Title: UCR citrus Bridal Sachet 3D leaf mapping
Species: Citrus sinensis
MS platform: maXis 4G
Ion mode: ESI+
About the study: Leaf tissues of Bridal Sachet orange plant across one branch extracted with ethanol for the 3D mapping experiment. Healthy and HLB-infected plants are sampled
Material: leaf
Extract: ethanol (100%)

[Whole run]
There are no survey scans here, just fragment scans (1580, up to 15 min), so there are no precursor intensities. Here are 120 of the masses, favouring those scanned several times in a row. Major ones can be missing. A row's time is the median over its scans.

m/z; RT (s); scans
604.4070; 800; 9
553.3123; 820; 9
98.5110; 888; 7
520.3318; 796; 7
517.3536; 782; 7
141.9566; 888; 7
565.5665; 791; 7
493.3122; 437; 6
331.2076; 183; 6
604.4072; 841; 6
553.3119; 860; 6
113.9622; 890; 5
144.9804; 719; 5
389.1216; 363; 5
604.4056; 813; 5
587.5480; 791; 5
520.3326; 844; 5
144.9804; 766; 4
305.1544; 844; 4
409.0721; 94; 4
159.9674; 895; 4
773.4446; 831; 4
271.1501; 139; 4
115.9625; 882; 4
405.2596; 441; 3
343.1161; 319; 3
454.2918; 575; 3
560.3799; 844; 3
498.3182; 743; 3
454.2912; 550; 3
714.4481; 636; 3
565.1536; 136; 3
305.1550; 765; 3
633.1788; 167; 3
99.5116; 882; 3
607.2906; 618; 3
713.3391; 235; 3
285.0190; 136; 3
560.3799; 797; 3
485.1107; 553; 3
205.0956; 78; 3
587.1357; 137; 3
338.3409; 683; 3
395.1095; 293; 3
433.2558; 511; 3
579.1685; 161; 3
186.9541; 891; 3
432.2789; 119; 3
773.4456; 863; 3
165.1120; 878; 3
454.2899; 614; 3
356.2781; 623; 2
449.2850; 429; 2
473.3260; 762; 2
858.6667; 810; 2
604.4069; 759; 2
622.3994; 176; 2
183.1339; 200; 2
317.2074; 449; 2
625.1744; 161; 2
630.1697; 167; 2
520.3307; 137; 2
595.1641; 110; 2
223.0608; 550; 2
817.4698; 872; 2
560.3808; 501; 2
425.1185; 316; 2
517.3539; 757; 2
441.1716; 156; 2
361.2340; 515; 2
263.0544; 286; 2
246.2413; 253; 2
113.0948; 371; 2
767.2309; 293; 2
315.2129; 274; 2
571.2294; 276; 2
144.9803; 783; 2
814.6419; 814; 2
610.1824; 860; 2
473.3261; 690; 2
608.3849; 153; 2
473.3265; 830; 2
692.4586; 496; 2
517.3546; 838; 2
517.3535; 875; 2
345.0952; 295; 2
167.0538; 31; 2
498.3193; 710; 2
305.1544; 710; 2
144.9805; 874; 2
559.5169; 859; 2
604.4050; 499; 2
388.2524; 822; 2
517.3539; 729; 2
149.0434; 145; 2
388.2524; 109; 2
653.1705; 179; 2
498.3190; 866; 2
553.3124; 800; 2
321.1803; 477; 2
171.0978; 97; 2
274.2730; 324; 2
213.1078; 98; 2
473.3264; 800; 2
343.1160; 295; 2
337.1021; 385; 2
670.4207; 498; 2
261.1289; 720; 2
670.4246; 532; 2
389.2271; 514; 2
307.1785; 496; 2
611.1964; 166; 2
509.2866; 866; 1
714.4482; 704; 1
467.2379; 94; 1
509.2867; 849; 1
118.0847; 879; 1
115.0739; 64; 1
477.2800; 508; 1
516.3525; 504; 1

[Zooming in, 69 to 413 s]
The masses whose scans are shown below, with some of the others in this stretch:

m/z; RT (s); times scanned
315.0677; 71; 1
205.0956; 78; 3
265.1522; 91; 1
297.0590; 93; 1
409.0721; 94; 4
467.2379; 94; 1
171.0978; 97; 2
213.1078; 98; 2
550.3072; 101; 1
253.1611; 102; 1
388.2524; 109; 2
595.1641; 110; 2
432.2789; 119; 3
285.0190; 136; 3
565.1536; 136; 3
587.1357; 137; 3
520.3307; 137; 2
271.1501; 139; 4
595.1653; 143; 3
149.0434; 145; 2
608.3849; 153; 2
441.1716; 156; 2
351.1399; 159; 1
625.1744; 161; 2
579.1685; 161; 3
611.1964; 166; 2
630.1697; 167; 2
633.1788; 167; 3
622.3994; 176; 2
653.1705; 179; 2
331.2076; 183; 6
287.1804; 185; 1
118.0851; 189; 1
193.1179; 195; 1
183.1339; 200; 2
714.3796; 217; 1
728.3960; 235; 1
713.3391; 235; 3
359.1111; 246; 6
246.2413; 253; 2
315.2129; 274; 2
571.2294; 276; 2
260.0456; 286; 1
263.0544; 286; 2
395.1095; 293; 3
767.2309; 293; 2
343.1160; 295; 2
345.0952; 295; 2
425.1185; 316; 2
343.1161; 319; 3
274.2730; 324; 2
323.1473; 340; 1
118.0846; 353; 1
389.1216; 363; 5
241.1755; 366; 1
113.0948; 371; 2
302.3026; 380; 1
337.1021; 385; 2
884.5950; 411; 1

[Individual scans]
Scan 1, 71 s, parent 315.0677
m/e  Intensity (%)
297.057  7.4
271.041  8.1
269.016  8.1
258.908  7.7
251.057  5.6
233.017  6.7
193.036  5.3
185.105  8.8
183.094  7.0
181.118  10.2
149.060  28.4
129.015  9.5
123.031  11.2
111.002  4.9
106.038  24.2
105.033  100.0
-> Tentative composition C13H15O9+. This ion alone may not settle the call.
Peak formulas, by exact mass:
  105.033 = C7H5O+
  149.060 = C9H9O2+
  271.041 = C11H11O8+
  297.057 = C13H13O8+

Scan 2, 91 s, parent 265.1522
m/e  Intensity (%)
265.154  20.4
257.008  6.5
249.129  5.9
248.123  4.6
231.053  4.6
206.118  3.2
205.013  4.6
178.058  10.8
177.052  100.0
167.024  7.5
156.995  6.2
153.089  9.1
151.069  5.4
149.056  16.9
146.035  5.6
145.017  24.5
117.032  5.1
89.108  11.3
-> Tentative composition C14H21N2O3+. Some main peaks are unassigned, so the spectrum may be mixed.

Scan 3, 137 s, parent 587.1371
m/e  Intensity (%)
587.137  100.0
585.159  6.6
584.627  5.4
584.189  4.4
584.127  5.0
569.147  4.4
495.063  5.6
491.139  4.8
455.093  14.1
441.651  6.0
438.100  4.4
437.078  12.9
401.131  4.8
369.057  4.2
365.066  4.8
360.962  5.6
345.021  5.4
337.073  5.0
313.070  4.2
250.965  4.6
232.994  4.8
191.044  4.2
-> Tentative composition C26H28NaO14+.

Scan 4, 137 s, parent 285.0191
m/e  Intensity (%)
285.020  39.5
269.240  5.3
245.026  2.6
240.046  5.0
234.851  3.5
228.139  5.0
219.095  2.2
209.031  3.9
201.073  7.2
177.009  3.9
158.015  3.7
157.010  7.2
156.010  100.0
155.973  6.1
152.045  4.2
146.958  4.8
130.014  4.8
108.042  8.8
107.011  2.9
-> [M+H]+ of C10H9ClN4O2S; best candidate, uncertain: Sulfachloropyridazine, Nc1ccc(S(=O)(=O)Nc2ccc(Cl)nn2)cc1.
Peak formulas, by exact mass:
  152.045 = C6H6N3O2+
  156.010 = C6H6NO2S+
  285.020 = C10H10ClN4O2S+ precursor
Chance of each structure for C10H9ClN4O2S [M+H]+:
  Sulfachloropyridazine, Nc1ccc(S(=O)(=O)Nc2ccc(Cl)nn2)cc1 (0.62)
  something else (0.38)

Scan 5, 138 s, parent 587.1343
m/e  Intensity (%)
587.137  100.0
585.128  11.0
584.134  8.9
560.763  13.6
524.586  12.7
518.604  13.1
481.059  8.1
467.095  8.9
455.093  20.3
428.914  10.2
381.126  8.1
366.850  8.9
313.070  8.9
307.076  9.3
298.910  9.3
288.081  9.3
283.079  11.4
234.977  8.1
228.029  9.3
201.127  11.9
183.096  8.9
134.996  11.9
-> Composition C26H28NaO14+; not identified further. A better scan would help confirm this.

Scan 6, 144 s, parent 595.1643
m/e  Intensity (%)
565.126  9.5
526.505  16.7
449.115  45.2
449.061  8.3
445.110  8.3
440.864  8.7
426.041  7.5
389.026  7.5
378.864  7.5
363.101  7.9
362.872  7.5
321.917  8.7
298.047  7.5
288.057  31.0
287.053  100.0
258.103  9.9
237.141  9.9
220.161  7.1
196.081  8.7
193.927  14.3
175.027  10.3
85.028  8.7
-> Composition C27H31O15+; not identified further.

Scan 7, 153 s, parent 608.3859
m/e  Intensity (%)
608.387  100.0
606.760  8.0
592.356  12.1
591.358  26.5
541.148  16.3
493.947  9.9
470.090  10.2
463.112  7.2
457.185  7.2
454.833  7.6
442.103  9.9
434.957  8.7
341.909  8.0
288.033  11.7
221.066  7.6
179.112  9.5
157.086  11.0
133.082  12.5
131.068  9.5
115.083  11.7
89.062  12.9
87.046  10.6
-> Tentative composition C26H58NO14+.

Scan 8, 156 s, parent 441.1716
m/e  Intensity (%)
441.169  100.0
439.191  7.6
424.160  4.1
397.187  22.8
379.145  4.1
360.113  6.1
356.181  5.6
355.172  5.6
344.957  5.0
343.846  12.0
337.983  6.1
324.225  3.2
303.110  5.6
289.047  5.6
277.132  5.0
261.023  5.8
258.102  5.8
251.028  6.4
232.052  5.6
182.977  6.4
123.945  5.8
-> Tentative composition C19H30NaO10+. A better scan would help confirm this.

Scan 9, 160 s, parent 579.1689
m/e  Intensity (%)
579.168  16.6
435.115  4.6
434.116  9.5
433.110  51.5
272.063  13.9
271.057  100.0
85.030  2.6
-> [M+H]+ of C27H30O14; a weak lead is Isorhoifolin, CC1OC(OCC2OC(Oc3cc(O)c4c(=O)cc(-c5ccc(O)cc5)oc4c3)C(O)C(O)C2O)C(O)C(O)C1O or something close to it.
Peak formulas, by exact mass:
  271.057 = C15H11O5+
  433.110 = C21H21O10+
  579.168 = C27H31O14+ precursor

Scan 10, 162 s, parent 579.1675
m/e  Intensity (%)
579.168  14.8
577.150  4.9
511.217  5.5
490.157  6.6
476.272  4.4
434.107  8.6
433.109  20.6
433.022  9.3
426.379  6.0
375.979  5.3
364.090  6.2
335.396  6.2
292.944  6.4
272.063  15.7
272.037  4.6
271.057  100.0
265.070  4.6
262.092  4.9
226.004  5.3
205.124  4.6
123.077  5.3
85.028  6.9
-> C27H31O14+; most likely C27H30O14 as [M+H]+. No structure assigned.
Peak formulas, by exact mass:
  85.028 = C4H5O2+
  265.070 = C13H13O6+
  271.057 = C15H11O5+
  433.109 = C21H21O10+
  579.168 = C27H31O14+ precursor
Chance of each structure for C27H30O14 [M+H]+:
  Spherobioside, CC1OC(OCC2OC(Oc3cc(O)c4c(=O)c(-c5ccc(O)cc5)coc4c3)C(O)C(O)C2O)C(O)C(O)C1O (0.05)
  CC1OC(OCC2OC(Oc3ccc(-c4coc5cc(O)cc(O)c5c4=O)cc3)C(O)C(O)C2O)C(O)C(O)C1O (0.05)
  CC1OC(Oc2cc(O)c3c(=O)c(-c4ccc(OC5OC(CO)C(O)C(O)C5O)cc4)coc3c2)C(O)C(O)C1O (in silico) (0.03)
  something else (0.87)

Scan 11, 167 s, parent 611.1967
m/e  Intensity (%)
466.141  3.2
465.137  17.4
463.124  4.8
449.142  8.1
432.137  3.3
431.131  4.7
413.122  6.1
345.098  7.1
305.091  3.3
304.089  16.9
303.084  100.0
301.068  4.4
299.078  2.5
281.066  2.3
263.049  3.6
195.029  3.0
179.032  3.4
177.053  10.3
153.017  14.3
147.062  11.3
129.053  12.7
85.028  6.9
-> [M+H]+ of C28H34O15. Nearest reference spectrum Hesperidin, c1c(OC2OC(COC3OC(C)C(O)C(O)C3O)C(O)C(O)C2O)cc2c(c1O)C(=O)CC(c1ccc(OC)c(O)c1)O2; the fit is partial, so an isomer is as likely. The spectrum does not separate it from 7-[(2-O-alpha-L-Rhamnopyranosyl-beta-D-glucopyranosyl)oxy]-4',5-dihydroxy-3'-methoxyflavanone (COc1cc(C2CC(=O)c3c(O)cc(OC4OC(CO)C(O)C(O)C4OC4OC(C)C(O)C(O)C4O)cc3O2)ccc1O). Belongs to Phenylpropanoids and polyketides > Flavonoids.
Peak formulas, by exact mass:
  85.028 = C4H5O2+
  129.053 = C6H9O3+
  153.017 = C7H5O4+
  177.053 = C10H9O3+
  179.032 = C9H7O4+
  195.029 = C9H7O5+
  303.084 = C16H15O6+
  345.098 = C18H17O7+
  413.122 = C22H21O8+
  431.131 = C22H23O9+
  449.142 = C22H25O10+
  465.137 = C22H25O11+

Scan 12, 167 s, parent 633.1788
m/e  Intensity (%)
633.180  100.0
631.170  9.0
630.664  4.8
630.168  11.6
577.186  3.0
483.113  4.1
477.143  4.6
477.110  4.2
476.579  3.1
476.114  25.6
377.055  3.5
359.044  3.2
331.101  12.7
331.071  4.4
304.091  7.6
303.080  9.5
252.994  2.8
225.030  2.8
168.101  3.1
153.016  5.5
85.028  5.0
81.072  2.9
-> Appears at about the same time as scan 11, and together they fit one molecule, C28H34O15, as [M+H]+ there and [M+Na]+ here. That would make the ion C28H34NaO15+.
Peak formulas, by exact mass:
  85.028 = C4H5O2+
  153.016 = C5H6NaO4+
  633.180 = C28H34NaO15+ precursor
Chance of each structure for C28H34O15 [M+Na]+:
  Hesperidin, COc1ccc(C2CC(=O)c3c(O)cc(OC4OC(COC5OC(C)C(O)C(O)C5O)C(O)C(O)C4O)cc3O2)cc1O (0.07)
  Clematin, COc1cc(C2CC(=O)c3c(O)cc(OC4OC(COC5OC(C)C(O)C(O)C5O)C(O)C(O)C4O)cc3O2)ccc1O (0.05)
  COc1cc(C2=C(OC3OC(C)C(O)C(O)C3O)C=C3C(OC4OC(CO)C(O)C(O)C4O)=CC(O)=CC3O2)ccc1O (0.03)
  something else (0.85)

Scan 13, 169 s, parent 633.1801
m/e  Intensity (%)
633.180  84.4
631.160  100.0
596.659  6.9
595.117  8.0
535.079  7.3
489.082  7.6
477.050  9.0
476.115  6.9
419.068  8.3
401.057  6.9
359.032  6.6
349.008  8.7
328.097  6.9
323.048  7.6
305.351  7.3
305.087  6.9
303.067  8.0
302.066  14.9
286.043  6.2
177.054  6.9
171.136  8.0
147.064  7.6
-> Elutes with scan 11, and together they fit one molecule, C28H34O15, as [M+H]+ there and [M+Na]+ here. The ion is then C28H34NaO15+.

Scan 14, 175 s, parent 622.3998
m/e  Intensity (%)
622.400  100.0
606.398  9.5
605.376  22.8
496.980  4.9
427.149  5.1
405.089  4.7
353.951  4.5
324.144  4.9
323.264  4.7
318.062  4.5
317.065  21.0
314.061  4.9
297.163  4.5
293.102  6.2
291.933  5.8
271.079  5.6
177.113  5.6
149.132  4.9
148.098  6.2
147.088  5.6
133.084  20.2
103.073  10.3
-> Tentative composition C27H60NO14+. A better scan would help confirm this.

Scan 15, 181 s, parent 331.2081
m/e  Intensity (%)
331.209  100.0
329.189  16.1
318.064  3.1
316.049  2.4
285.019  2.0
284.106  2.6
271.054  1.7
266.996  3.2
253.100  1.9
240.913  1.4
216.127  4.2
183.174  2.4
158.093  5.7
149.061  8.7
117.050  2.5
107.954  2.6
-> Composition C15H32NaO6+; not identified further. This ion alone may not settle the call.

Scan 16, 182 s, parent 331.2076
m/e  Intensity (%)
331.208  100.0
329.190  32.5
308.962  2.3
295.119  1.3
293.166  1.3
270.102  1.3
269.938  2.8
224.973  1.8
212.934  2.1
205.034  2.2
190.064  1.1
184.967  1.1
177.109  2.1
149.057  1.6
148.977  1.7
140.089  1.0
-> Tentative composition C15H32NaO6+. This ion alone may not settle the call.

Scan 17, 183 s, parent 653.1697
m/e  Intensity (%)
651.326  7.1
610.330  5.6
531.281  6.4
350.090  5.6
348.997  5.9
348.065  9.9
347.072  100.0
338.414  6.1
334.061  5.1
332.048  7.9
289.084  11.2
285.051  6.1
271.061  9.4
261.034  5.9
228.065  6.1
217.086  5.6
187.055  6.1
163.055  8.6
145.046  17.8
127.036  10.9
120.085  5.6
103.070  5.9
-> C29H33O17+; most likely C29H32O17 as [M+H]+. No structure assigned.
Peak formulas, by exact mass:
  163.055 = C13H7+
  217.086 = C13H13O3+
  271.061 = C15H11O5+
  289.084 = C19H13O3+

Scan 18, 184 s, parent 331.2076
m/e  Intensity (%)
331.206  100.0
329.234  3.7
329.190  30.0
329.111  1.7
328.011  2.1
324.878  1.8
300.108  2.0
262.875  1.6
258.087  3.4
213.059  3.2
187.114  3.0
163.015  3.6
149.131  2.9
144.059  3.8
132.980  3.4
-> Tentative composition C15H32NaO6+. This ion alone may not settle the call.

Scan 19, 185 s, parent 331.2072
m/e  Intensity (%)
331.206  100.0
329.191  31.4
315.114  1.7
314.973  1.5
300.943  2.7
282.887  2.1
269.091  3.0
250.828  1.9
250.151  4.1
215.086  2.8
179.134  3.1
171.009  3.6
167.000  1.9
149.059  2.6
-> Tentative composition C15H32NaO6+. This ion alone may not settle the call.

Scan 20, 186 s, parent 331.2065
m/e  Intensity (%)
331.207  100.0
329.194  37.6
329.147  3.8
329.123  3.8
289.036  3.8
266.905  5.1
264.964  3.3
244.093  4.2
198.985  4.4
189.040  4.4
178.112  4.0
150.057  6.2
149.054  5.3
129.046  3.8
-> Tentative composition C15H32NaO6+. This ion alone may not settle the call.

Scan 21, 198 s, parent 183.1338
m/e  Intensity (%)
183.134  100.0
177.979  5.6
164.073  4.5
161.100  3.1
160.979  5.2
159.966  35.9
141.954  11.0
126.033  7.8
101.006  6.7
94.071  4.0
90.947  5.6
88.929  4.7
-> Composition C9H20NaO2+; not identified further. This ion alone may not settle the call.

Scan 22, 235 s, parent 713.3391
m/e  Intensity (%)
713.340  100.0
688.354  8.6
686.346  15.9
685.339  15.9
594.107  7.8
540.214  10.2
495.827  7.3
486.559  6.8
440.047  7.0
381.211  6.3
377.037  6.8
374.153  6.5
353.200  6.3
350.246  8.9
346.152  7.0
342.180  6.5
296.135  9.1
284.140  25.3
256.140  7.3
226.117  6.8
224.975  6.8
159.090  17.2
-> C37H45N8O7+; most likely C37H44N8O7 as [M+H]+. No structure assigned. A better scan would help confirm this.
Peak formulas, by exact mass:
  159.090 = C10H11N2+
  226.117 = C10H16N3O3+
  296.135 = C12H18N5O4+
  342.180 = C19H24N3O3+
  350.246 = C24H32NO+
  685.339 = C36H45N8O6+
  713.340 = C37H45N8O7+ precursor
Chance of each structure for C37H44N8O7 [M+H]+:
  CC1NC(=O)CNC(=O)CNC(=O)C(Cc2ccccc2)NC(=O)C(Cc2c[nH]c3ccccc23)NC(=O)C2CCCN2C(=O)C2CCCN2C1=O (in silico) (0.19)
  something else (0.81)

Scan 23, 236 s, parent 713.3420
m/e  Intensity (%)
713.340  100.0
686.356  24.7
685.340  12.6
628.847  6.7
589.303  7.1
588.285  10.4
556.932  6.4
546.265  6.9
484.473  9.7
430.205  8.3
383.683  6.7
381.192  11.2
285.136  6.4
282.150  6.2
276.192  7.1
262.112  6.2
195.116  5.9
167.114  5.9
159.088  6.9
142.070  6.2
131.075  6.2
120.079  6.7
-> C37H45N8O7+; most likely C37H44N8O7 as [M+H]+. No structure assigned. Likely class: Carboxylic acids and derivatives. A better scan would help confirm this.
Peak formulas, by exact mass:
  120.079 = C8H10N+
  167.114 = C4H15N4O3+
  195.116 = C15H15+
  262.112 = C8H16N5O5+
  285.136 = C20H17N2+
  588.285 = C31H38N7O5+
  685.340 = C36H45N8O6+
  713.340 = C37H45N8O7+ precursor
Chance of each structure for C37H44N8O7 [M+H]+:
  CC1NC(=O)CNC(=O)CNC(=O)C(Cc2ccccc2)NC(=O)C(Cc2c[nH]c3ccccc23)NC(=O)C2CCCN2C(=O)C2CCCN2C1=O (in silico) (0.19)
  something else (0.81)

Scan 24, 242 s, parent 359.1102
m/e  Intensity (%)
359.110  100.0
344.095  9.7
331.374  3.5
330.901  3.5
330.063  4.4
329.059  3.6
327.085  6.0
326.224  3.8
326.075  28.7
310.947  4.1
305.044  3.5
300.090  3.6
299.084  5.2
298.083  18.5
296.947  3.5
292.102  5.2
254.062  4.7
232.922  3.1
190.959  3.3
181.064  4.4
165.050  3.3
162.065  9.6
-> Tentative composition C19H19O7+.

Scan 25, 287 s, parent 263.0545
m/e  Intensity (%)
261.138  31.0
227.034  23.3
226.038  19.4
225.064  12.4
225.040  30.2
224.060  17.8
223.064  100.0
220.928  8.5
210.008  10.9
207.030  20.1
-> Reads as siloxane background ion.

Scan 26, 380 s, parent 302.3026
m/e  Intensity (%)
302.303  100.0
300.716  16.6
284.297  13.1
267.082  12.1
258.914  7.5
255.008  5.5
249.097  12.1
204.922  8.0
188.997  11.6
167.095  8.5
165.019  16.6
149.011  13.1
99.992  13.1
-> Tentative composition C18H40NO2+. A better scan would help confirm this.

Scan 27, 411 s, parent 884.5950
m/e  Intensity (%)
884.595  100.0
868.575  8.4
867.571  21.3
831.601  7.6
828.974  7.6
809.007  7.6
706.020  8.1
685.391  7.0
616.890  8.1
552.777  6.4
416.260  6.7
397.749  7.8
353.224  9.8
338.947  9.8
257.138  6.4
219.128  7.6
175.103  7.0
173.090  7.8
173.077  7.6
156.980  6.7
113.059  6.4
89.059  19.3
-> Precursor loses NH3 to 867.571. Fragments with one fitting formula: 89.059 C4H9O2+. Possible markers: 89.059 (polyethylene glycol unit).

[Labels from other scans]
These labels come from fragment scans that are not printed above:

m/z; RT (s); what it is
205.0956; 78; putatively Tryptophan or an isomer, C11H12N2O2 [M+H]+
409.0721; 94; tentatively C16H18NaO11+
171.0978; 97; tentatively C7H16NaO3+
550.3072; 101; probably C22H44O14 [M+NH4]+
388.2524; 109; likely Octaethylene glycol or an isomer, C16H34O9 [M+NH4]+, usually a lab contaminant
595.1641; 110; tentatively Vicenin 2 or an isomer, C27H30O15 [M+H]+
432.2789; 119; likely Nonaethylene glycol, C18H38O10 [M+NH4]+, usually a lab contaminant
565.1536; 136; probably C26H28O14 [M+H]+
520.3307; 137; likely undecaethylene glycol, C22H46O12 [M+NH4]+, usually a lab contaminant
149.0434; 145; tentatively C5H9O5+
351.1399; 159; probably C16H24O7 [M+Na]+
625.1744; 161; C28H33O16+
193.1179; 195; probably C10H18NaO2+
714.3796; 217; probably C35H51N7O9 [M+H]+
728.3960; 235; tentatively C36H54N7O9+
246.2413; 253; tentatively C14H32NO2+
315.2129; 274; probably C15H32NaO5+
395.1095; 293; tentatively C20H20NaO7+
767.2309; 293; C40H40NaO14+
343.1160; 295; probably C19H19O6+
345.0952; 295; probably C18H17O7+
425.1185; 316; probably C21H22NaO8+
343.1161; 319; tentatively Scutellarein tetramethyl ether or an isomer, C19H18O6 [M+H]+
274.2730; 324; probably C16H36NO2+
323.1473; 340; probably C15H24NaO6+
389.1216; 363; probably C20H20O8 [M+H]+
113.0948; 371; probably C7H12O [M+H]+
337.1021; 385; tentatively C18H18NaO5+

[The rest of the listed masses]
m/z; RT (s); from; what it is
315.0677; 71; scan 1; tentatively C13H15O9+
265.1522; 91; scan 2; tentatively C14H21N2O3+ (the spectrum may be mixed)
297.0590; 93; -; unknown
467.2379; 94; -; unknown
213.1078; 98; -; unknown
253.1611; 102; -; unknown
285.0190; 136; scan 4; tentatively Sulfachloropyridazine, C10H9ClN4O2S [M+H]+, often an added standard
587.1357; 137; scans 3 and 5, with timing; probably [M+Na]+ of the molecule that gives 565.1536 (C26H28O14)
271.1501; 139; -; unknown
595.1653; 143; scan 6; probably C27H31O15+
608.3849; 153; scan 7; tentatively C26H58NO14+
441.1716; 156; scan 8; tentatively C19H30NaO10+
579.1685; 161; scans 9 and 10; tentatively Isorhoifolin or an isomer, C27H30O14 [M+H]+
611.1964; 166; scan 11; tentatively Hesperidin or an isomer, C28H34O15 [M+H]+
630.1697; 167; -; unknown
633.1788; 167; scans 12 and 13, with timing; probably [M+Na]+ of the molecule that gives 611.1964 (tentatively Hesperidin or an isomer)
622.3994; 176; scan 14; tentatively C27H60NO14+
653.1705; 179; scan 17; probably C29H32O17 [M+H]+
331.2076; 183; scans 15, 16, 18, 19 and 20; probably C15H32NaO6+
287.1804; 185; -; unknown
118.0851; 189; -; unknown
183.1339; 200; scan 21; probably C9H20NaO2+
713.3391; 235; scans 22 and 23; probably C37H44N8O7 [M+H]+
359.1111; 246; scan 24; tentatively C19H19O7+
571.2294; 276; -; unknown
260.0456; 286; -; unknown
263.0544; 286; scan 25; probably a siloxane background ion
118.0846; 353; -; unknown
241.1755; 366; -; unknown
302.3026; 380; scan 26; tentatively C18H40NO2+
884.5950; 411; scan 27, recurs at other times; unknown (perhaps background, or a peak's tail)

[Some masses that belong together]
- At 136 s, 2 masses probably come from one molecule, C26H28O14: 565.1536 [M+H]+ and 587.1357 [M+Na]+.
- At 166 s, 2 masses probably come from one molecule, tentatively Hesperidin or an isomer (C28H34O15): 611.1964 [M+H]+ and 633.1788 [M+Na]+.